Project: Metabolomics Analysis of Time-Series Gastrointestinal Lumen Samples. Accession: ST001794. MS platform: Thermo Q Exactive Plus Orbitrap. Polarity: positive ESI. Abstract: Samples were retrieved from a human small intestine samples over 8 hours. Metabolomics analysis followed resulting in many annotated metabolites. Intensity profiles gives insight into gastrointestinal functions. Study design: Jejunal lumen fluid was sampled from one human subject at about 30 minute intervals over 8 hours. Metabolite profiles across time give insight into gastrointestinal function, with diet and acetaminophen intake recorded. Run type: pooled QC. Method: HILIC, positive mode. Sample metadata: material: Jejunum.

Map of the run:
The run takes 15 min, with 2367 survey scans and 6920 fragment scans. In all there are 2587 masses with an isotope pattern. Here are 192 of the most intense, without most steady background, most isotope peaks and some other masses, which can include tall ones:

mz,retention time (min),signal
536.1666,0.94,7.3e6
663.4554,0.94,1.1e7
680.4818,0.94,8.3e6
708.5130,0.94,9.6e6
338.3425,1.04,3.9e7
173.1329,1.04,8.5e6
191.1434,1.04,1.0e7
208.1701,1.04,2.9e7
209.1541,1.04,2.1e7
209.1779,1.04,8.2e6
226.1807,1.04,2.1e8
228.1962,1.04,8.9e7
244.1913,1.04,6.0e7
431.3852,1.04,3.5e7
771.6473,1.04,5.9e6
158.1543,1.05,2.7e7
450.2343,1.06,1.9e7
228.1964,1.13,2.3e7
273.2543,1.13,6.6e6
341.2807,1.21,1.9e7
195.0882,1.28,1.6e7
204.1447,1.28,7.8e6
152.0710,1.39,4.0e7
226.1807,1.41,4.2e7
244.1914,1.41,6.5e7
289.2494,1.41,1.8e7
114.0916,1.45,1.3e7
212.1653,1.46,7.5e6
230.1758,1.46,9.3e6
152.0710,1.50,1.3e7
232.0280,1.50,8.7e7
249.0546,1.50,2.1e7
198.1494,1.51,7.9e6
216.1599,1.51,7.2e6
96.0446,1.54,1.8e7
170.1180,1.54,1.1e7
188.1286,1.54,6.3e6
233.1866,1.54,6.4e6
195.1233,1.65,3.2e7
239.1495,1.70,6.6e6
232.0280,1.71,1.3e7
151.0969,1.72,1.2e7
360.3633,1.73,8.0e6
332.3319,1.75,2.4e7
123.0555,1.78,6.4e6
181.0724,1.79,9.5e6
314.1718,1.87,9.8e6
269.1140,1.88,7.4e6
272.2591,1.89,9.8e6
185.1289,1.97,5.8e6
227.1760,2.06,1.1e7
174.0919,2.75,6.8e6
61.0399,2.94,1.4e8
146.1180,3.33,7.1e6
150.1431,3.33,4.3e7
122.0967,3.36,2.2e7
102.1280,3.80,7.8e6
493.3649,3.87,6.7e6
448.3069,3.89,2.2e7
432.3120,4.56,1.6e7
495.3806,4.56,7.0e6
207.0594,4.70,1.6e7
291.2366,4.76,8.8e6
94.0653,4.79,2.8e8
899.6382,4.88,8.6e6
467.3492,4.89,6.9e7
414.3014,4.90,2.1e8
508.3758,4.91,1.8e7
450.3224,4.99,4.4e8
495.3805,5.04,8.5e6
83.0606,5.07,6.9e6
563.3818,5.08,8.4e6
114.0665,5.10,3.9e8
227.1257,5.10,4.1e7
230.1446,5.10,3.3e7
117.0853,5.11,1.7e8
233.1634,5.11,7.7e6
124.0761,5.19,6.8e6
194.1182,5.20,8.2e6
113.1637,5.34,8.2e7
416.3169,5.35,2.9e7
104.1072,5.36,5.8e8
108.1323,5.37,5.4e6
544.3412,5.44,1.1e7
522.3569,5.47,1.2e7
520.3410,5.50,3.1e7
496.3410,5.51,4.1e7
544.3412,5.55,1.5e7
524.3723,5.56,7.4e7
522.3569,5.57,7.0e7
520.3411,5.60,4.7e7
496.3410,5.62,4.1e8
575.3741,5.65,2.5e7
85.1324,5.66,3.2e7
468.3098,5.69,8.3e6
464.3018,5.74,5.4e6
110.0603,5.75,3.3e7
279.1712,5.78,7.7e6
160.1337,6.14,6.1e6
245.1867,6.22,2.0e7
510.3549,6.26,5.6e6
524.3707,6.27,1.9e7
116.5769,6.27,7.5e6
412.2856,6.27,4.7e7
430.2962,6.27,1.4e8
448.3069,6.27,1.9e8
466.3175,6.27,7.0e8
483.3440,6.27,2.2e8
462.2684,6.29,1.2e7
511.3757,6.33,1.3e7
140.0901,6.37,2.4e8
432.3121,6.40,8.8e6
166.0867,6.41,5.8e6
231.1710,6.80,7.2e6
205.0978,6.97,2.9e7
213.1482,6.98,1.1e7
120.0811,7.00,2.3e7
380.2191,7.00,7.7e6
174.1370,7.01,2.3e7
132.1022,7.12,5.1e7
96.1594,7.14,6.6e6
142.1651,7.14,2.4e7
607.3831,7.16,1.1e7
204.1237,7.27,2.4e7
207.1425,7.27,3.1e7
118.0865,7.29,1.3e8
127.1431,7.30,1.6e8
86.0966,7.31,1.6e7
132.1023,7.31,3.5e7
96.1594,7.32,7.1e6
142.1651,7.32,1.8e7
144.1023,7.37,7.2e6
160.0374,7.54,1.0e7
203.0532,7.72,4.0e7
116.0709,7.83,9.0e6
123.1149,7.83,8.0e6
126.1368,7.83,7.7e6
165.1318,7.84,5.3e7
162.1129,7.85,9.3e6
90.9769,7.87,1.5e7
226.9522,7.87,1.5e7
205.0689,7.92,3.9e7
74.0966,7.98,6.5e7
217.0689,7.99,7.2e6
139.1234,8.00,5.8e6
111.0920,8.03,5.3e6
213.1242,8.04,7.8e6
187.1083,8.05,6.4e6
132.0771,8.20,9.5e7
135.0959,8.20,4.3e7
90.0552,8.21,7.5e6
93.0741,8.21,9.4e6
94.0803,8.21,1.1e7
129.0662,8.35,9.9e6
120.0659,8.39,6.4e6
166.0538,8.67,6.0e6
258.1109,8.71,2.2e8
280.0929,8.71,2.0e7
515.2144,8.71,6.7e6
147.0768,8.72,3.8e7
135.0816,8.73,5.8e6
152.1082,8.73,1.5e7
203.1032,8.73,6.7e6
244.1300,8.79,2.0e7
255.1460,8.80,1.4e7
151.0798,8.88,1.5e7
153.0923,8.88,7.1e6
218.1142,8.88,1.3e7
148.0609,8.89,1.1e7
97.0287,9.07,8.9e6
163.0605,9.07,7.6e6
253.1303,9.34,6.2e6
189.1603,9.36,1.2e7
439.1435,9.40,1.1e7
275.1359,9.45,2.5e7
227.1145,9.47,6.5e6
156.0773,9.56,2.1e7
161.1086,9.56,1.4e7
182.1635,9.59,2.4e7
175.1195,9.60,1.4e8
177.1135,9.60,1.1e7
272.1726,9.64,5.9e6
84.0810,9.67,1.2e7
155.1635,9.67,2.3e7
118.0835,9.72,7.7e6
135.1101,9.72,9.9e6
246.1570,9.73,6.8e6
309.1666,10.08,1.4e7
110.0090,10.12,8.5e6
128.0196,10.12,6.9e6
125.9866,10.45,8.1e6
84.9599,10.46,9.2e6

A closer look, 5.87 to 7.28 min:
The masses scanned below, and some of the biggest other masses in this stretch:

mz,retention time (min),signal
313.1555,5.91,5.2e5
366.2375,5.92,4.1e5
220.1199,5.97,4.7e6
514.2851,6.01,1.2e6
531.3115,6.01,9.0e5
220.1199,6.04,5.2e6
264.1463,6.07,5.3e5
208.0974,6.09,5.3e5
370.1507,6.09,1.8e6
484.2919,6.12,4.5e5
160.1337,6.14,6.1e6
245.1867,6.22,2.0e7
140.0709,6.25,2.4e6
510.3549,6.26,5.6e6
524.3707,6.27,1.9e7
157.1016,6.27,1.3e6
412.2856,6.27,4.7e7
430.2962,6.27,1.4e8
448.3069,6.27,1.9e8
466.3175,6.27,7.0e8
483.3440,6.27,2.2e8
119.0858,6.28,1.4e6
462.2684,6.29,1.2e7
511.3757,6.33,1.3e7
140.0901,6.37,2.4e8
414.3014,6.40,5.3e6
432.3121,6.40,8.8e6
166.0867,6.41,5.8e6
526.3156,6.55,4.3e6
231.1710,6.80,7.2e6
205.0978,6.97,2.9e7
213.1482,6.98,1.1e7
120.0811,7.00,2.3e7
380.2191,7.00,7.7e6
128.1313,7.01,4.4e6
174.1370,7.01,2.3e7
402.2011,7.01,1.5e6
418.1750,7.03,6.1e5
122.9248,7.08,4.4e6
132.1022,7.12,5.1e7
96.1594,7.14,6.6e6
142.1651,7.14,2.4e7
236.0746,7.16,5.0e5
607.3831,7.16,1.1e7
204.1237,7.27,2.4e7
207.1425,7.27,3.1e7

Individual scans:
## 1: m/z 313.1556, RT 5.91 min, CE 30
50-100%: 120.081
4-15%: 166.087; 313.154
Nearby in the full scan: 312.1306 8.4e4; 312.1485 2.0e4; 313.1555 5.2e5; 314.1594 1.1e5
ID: Phe-Phe, NC(Cc1ccccc1)C(=O)NC(Cc1ccccc1)C(=O)O or a close isomer (C18H20N2O3, [M+H]+).
Peak assignments:
- 120.081: C8H10N+
- 166.087: C9H12NO2+
- 313.154: C18H21N2O3+ precursor

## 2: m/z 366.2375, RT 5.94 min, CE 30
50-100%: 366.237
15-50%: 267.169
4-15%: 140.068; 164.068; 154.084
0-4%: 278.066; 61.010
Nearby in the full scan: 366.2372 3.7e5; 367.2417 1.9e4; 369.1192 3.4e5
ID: C17H33N3NaO4+; most likely C17H33N3O4 as [M+Na]+. No structure assigned.
Peak assignments:
- 140.068: C5H11NNaO2+
- 154.084: C6H13NNaO2+
- 164.068: C7H11NNaO2+
- 267.169: C12H24N2NaO3+ loss of C5H9NO
- 366.237: C17H33N3NaO4+ precursor

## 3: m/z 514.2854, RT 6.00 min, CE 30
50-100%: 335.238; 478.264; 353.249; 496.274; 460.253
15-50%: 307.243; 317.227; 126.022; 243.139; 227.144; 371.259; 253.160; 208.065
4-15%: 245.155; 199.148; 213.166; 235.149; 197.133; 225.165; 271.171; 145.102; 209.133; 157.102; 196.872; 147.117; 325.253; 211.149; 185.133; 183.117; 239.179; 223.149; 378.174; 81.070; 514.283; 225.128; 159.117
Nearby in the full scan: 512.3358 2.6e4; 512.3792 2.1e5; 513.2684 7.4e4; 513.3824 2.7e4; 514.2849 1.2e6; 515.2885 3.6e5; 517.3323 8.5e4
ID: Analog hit: 3-alpha-7-beta-12-keto | CC(CCC(=O)O)C1CCC2C3C(O)CC4CC(O)CCC4(C)C3CC(=O)C12C | [M+H]+ | delta +107.0041 | +C2H5NO2S. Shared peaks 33, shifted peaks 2. Ion C26H44NO7S+, neutral C26H43NO7S. The link is tentative.
Peak assignments:
- 81.070: C6H9+
- 145.102: C11H13+
- 147.117: C11H15+
- 157.102: C12H13+
- 159.117: C12H15+
- 183.117: C14H15+
- 185.133: C14H17+
- 197.133: C15H17+
- 199.148: C15H19+
- 209.133: C16H17+
- 211.149: C16H19+
- 225.128: C16H17O+
- 225.165: C17H21+
- 227.144: C16H19O+
- 243.139: C16H19O2+
- 245.155: C16H21O2+
- 253.160: C18H21O+
- 271.171: C18H23O2+
- 307.243: C23H31+
- 317.227: C24H29+
- 325.253: C23H33O+
- 335.238: C24H31O+
- 353.249: C24H33O2+
- 371.259: C24H35O3+
- 460.253: C26H38NO4S+ loss of 3 H2O
- 478.264: C26H40NO5S+ loss of 2 H2O
- 496.274: C26H42NO6S+ loss of H2O
- 514.283: C26H44NO7S+ precursor

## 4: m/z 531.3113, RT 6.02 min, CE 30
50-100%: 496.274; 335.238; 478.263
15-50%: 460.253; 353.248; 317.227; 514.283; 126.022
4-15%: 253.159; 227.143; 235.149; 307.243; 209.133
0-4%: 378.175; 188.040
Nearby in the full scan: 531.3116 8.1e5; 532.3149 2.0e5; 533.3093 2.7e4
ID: Appears at about the same time as scan 3, and together they fit one molecule, C26H43NO7S, as [M+H]+ there and [M+NH4]+ here. The ion is then C26H47N2O7S+.
Structure candidates for C26H43NO7S [M+NH4]+, most likely first:
- 14% CC(CCC(=O)NCCS(=O)(=O)O)C1CCC2C3C(=O)C(O)C4CC(O)CCC4(C)C3CCC12C (in silico)
- 14% 7-oxo-taurodeoxycholate, CC(CCC(=O)NCCS(=O)(=O)O)C1CCC2C3C(=O)CC4CC(O)CCC4(C)C3CC(O)C12C
- 72% none of these
Peak assignments:
- 126.022: C2H8NO3S+
- 227.143: C16H19O+
- 460.253: C26H38NO4S+
- 478.263: C26H40NO5S+ loss of 2 H2O + NH3
- 496.274: C26H42NO6S+ loss of H2O + NH3
- 514.283: C26H44NO7S+ loss of NH3

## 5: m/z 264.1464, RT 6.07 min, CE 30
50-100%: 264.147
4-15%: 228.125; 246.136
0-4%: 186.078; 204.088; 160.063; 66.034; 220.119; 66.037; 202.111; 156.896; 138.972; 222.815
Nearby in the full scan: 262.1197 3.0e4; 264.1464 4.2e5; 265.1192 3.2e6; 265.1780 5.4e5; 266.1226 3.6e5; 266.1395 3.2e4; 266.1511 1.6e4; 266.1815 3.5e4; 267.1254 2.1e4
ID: C12H18N5O2+ fits the precursor's mass; [M+H]+ of C12H17N5O2. Structure not assigned.
Peak assignments:
- 66.034: C4H4N+
- 160.063: C7H6N5+
- 186.078: C9H8N5+
- 204.088: C9H10N5O+ loss of C3H8O
- 220.119: C10H14N5O+ loss of C2H4O
- 228.125: C12H14N5+ loss of 2 H2O
- 246.136: C12H16N5O+ loss of H2O
- 264.147: C12H18N5O2+ precursor

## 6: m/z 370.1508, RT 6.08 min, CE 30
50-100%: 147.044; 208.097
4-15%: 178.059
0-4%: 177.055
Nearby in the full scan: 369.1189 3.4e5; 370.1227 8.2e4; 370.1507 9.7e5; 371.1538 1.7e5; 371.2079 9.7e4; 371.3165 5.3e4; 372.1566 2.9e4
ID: Composition C17H24NO8+; not identified further.
Peak assignments:
- 147.044: C9H7O2+
- 208.097: C11H14NO3+

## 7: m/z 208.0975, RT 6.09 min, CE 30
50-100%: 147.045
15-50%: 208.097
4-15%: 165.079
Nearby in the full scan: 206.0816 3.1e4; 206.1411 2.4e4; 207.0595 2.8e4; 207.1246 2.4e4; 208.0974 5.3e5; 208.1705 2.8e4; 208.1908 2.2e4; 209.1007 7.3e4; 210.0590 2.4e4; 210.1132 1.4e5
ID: Comes out with scan 6, whose fragments include this mass, so it may be a piece formed before the scan. Without that clue: Composition C11H14NO3+; not identified further. Likely class: Cinnamic acids and derivatives.
Peak assignments:
- 147.045: C9H7O2+ loss of C2H7NO
- 208.097: C11H14NO3+ precursor

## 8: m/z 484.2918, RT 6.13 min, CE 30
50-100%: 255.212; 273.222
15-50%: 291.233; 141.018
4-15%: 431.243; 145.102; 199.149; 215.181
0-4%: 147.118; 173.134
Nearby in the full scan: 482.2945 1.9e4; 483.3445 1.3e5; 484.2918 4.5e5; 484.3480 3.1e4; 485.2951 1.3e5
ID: Composition C25H42NO8+; not identified further.
Peak assignments:
- 141.018: C6H5O4+
- 145.102: C11H13+
- 199.149: C15H19+
- 215.181: C16H23+
- 255.212: C19H27+
- 273.222: C19H29O+
- 291.233: C19H31O2+
- 431.243: C25H35O6+ loss of 2 H2O + NH3

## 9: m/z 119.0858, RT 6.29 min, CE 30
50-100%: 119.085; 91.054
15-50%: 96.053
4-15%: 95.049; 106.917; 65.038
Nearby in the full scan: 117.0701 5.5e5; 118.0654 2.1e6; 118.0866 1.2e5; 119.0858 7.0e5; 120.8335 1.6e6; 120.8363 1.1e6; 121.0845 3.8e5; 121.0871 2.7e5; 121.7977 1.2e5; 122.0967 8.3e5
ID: Composition C9H11+; not identified further.
Peak assignments:
- 65.038: C5H5+ loss of C4H6
- 91.054: C7H7+ loss of C2H4
- 119.085: C9H11+ precursor

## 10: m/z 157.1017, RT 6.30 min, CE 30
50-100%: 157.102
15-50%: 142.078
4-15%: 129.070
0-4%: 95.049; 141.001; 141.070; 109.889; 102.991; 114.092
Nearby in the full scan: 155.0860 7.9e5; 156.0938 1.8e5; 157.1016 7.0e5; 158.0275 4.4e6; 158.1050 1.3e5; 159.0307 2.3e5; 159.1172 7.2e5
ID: Composition C12H13+; not identified further.
Peak assignments:
- 129.070: C10H9+ loss of C2H4
- 141.070: C11H9+ loss of CH4
- 142.078: C11H10+•
- 157.102: C12H13+ precursor

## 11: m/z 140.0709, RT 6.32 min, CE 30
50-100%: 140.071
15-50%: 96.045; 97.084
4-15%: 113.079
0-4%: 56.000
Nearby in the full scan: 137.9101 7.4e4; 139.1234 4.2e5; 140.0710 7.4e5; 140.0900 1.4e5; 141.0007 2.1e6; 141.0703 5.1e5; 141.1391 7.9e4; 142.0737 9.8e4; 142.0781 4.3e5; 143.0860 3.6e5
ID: C7H10NO2+; most likely C7H9NO2 as [M+H]+. No structure assigned.
Peak assignments:
- 96.045: C5H6NO+ loss of C2H4O
- 140.071: C7H10NO2+ precursor

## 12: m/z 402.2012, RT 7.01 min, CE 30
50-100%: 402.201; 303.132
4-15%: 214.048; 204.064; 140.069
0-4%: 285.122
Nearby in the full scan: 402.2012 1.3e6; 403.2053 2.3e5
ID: [M+Na]+ of C19H29N3O5; a weak lead is Val-tyr-val, CC(C)C(N)C(=O)NC(Cc1ccc(O)cc1)C(=O)NC(C(=O)O)C(C)C or something close to it.
Peak assignments:
- 140.069: C5H11NNaO2+
- 204.064: C9H11NNaO3+
- 214.048: C10H9NNaO3+
- 303.132: C14H20N2NaO4+ loss of C5H9NO
- 402.201: C19H29N3NaO5+ precursor

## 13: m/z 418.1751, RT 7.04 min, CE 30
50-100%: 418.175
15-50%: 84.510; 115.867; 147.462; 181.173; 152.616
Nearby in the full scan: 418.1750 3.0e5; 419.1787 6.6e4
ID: Comes out with scan 12, and the two masses fit one molecule, C19H29N3O5, as [M+Na]+ there and [M+K]+ here. That would make the ion C19H29KN3O5+.

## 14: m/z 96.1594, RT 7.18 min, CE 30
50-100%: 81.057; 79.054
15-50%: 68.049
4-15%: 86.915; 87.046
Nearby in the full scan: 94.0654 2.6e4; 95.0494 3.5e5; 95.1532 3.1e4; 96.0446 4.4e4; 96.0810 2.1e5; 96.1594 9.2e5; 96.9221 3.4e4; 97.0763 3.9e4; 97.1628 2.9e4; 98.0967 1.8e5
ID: No confident match or formula.

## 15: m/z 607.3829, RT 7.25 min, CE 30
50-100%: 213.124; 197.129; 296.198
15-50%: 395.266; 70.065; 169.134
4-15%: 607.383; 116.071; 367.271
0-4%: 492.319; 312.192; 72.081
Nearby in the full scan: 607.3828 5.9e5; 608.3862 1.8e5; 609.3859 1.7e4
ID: [M+H]+ of C30H50N6O7; a weak lead is CC(C)C(NC(=O)C1CCCN1)C(=O)NC(C(=O)NC(C(=O)N1CCCC1C(=O)N1CCCC1C(=O)O)C(C)C)C(C)C or something close to it.
Peak assignments:
- 70.065: C4H8N+
- 116.071: C5H10NO2+
- 169.134: C9H17N2O+
- 197.129: C10H17N2O2+
- 213.124: C10H17N2O3+
- 296.198: C15H26N3O3+
- 367.271: C19H35N4O3+
- 395.266: C20H35N4O4+
- 607.383: C30H51N6O7+ precursor

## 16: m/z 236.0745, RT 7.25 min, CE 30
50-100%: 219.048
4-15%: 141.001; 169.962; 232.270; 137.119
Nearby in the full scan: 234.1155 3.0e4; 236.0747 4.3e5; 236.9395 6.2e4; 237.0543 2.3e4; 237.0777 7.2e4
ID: Best ion formula, uncertain: C12H14NO2S+.
Peak assignments:
- 141.001: C6H5O2S+ loss of C6H9N
- 219.048: C12H11O2S+ loss of NH3

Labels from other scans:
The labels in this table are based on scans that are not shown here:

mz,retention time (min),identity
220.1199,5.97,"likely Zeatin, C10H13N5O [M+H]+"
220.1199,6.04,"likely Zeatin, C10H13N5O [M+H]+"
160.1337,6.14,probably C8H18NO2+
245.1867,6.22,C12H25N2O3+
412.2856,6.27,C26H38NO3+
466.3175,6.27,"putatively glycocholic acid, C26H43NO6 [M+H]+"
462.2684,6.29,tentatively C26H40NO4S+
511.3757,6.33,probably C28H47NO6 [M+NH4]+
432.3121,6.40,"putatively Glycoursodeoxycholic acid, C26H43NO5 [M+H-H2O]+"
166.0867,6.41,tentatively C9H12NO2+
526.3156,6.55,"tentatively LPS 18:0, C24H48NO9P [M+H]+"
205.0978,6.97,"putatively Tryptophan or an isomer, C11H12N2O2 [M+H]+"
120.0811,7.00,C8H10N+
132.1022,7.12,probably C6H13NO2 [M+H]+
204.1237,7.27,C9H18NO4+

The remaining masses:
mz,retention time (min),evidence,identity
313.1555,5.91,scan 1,"Phe-Phe or an isomer, C18H20N2O3 [M+H]+"
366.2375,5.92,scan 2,probably C17H33N3O4 [M+Na]+
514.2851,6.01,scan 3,probably C26H43NO7S [M+H]+
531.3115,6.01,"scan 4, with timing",probably [M+NH4]+ of the molecule that gives 514.2851 (C26H43NO7S)
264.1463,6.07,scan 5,probably C12H17N5O2 [M+H]+
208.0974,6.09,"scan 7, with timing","C11H14NO3+, probably an in-source fragment of the molecule that gives 370.1507 (C17H24NO8+)"
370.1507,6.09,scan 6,C17H24NO8+
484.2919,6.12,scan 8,C25H42NO8+
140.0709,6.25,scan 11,probably C7H9NO2 [M+H]+
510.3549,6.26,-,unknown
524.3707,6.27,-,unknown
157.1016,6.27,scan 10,C12H13+
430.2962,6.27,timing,probably [M+H-2H2O]+ of the molecule that gives 466.3175 (putatively glycocholic acid)
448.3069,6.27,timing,probably [M+H-H2O]+ of the molecule that gives 466.3175 (putatively glycocholic acid)
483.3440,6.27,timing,probably [M+NH4]+ of the molecule that gives 466.3175 (putatively glycocholic acid)
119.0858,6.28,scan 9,C9H11+
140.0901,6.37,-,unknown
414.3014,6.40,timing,probably [M+H-2H2O]+ of the molecule that gives 432.3121 (putatively Glycoursodeoxycholic acid)
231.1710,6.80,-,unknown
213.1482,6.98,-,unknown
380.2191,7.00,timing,probably [M+H]+ of the molecule that gives 402.2011 (tentatively Val-tyr-val or an isomer)
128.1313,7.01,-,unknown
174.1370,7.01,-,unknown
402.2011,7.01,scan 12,"tentatively Val-tyr-val or an isomer, C19H29N3O5 [M+Na]+"
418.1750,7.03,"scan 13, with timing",probably [M+K]+ of the molecule that gives 402.2011 (tentatively Val-tyr-val or an isomer)
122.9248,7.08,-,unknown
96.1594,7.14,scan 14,unknown
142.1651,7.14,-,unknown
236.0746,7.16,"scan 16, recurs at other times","tentatively C12H14NO2S+ (perhaps background, or a peak's tail)"
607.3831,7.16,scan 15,"tentatively CC(C)C(NC(=O)C1CCCN1)C(=O)NC(C(=O)NC(C(=O)N1CCCC1C(=O)N1CCCC1C(=O)O)C(C)C)C(C)C or an isomer, C30H50N6O7 [M+H]+"
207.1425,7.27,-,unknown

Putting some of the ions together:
- At 6.01 min, 2 masses probably come from one molecule, C26H43NO7S: 514.2851 [M+H]+ and 531.3115 [M+NH4]+.
- At 6.27 min, 4 masses probably come from one molecule, putatively glycocholic acid (C26H43NO6): 466.3175 [M+H]+, 483.3440 [M+NH4]+, 448.3069 [M+H-H2O]+ and 430.2962 [M+H-2H2O]+.
- At 6.40 min, 2 masses probably come from one molecule, putatively Glycoursodeoxycholic acid (C26H43NO5): 432.3121 [M+H-H2O]+ and 414.3014 [M+H-2H2O]+.
- At 7.01 min, 3 masses probably come from one molecule, tentatively Val-tyr-val or an isomer (C19H29N3O5): 402.2011 [M+Na]+, 380.2191 [M+H]+ and 418.1750 [M+K]+.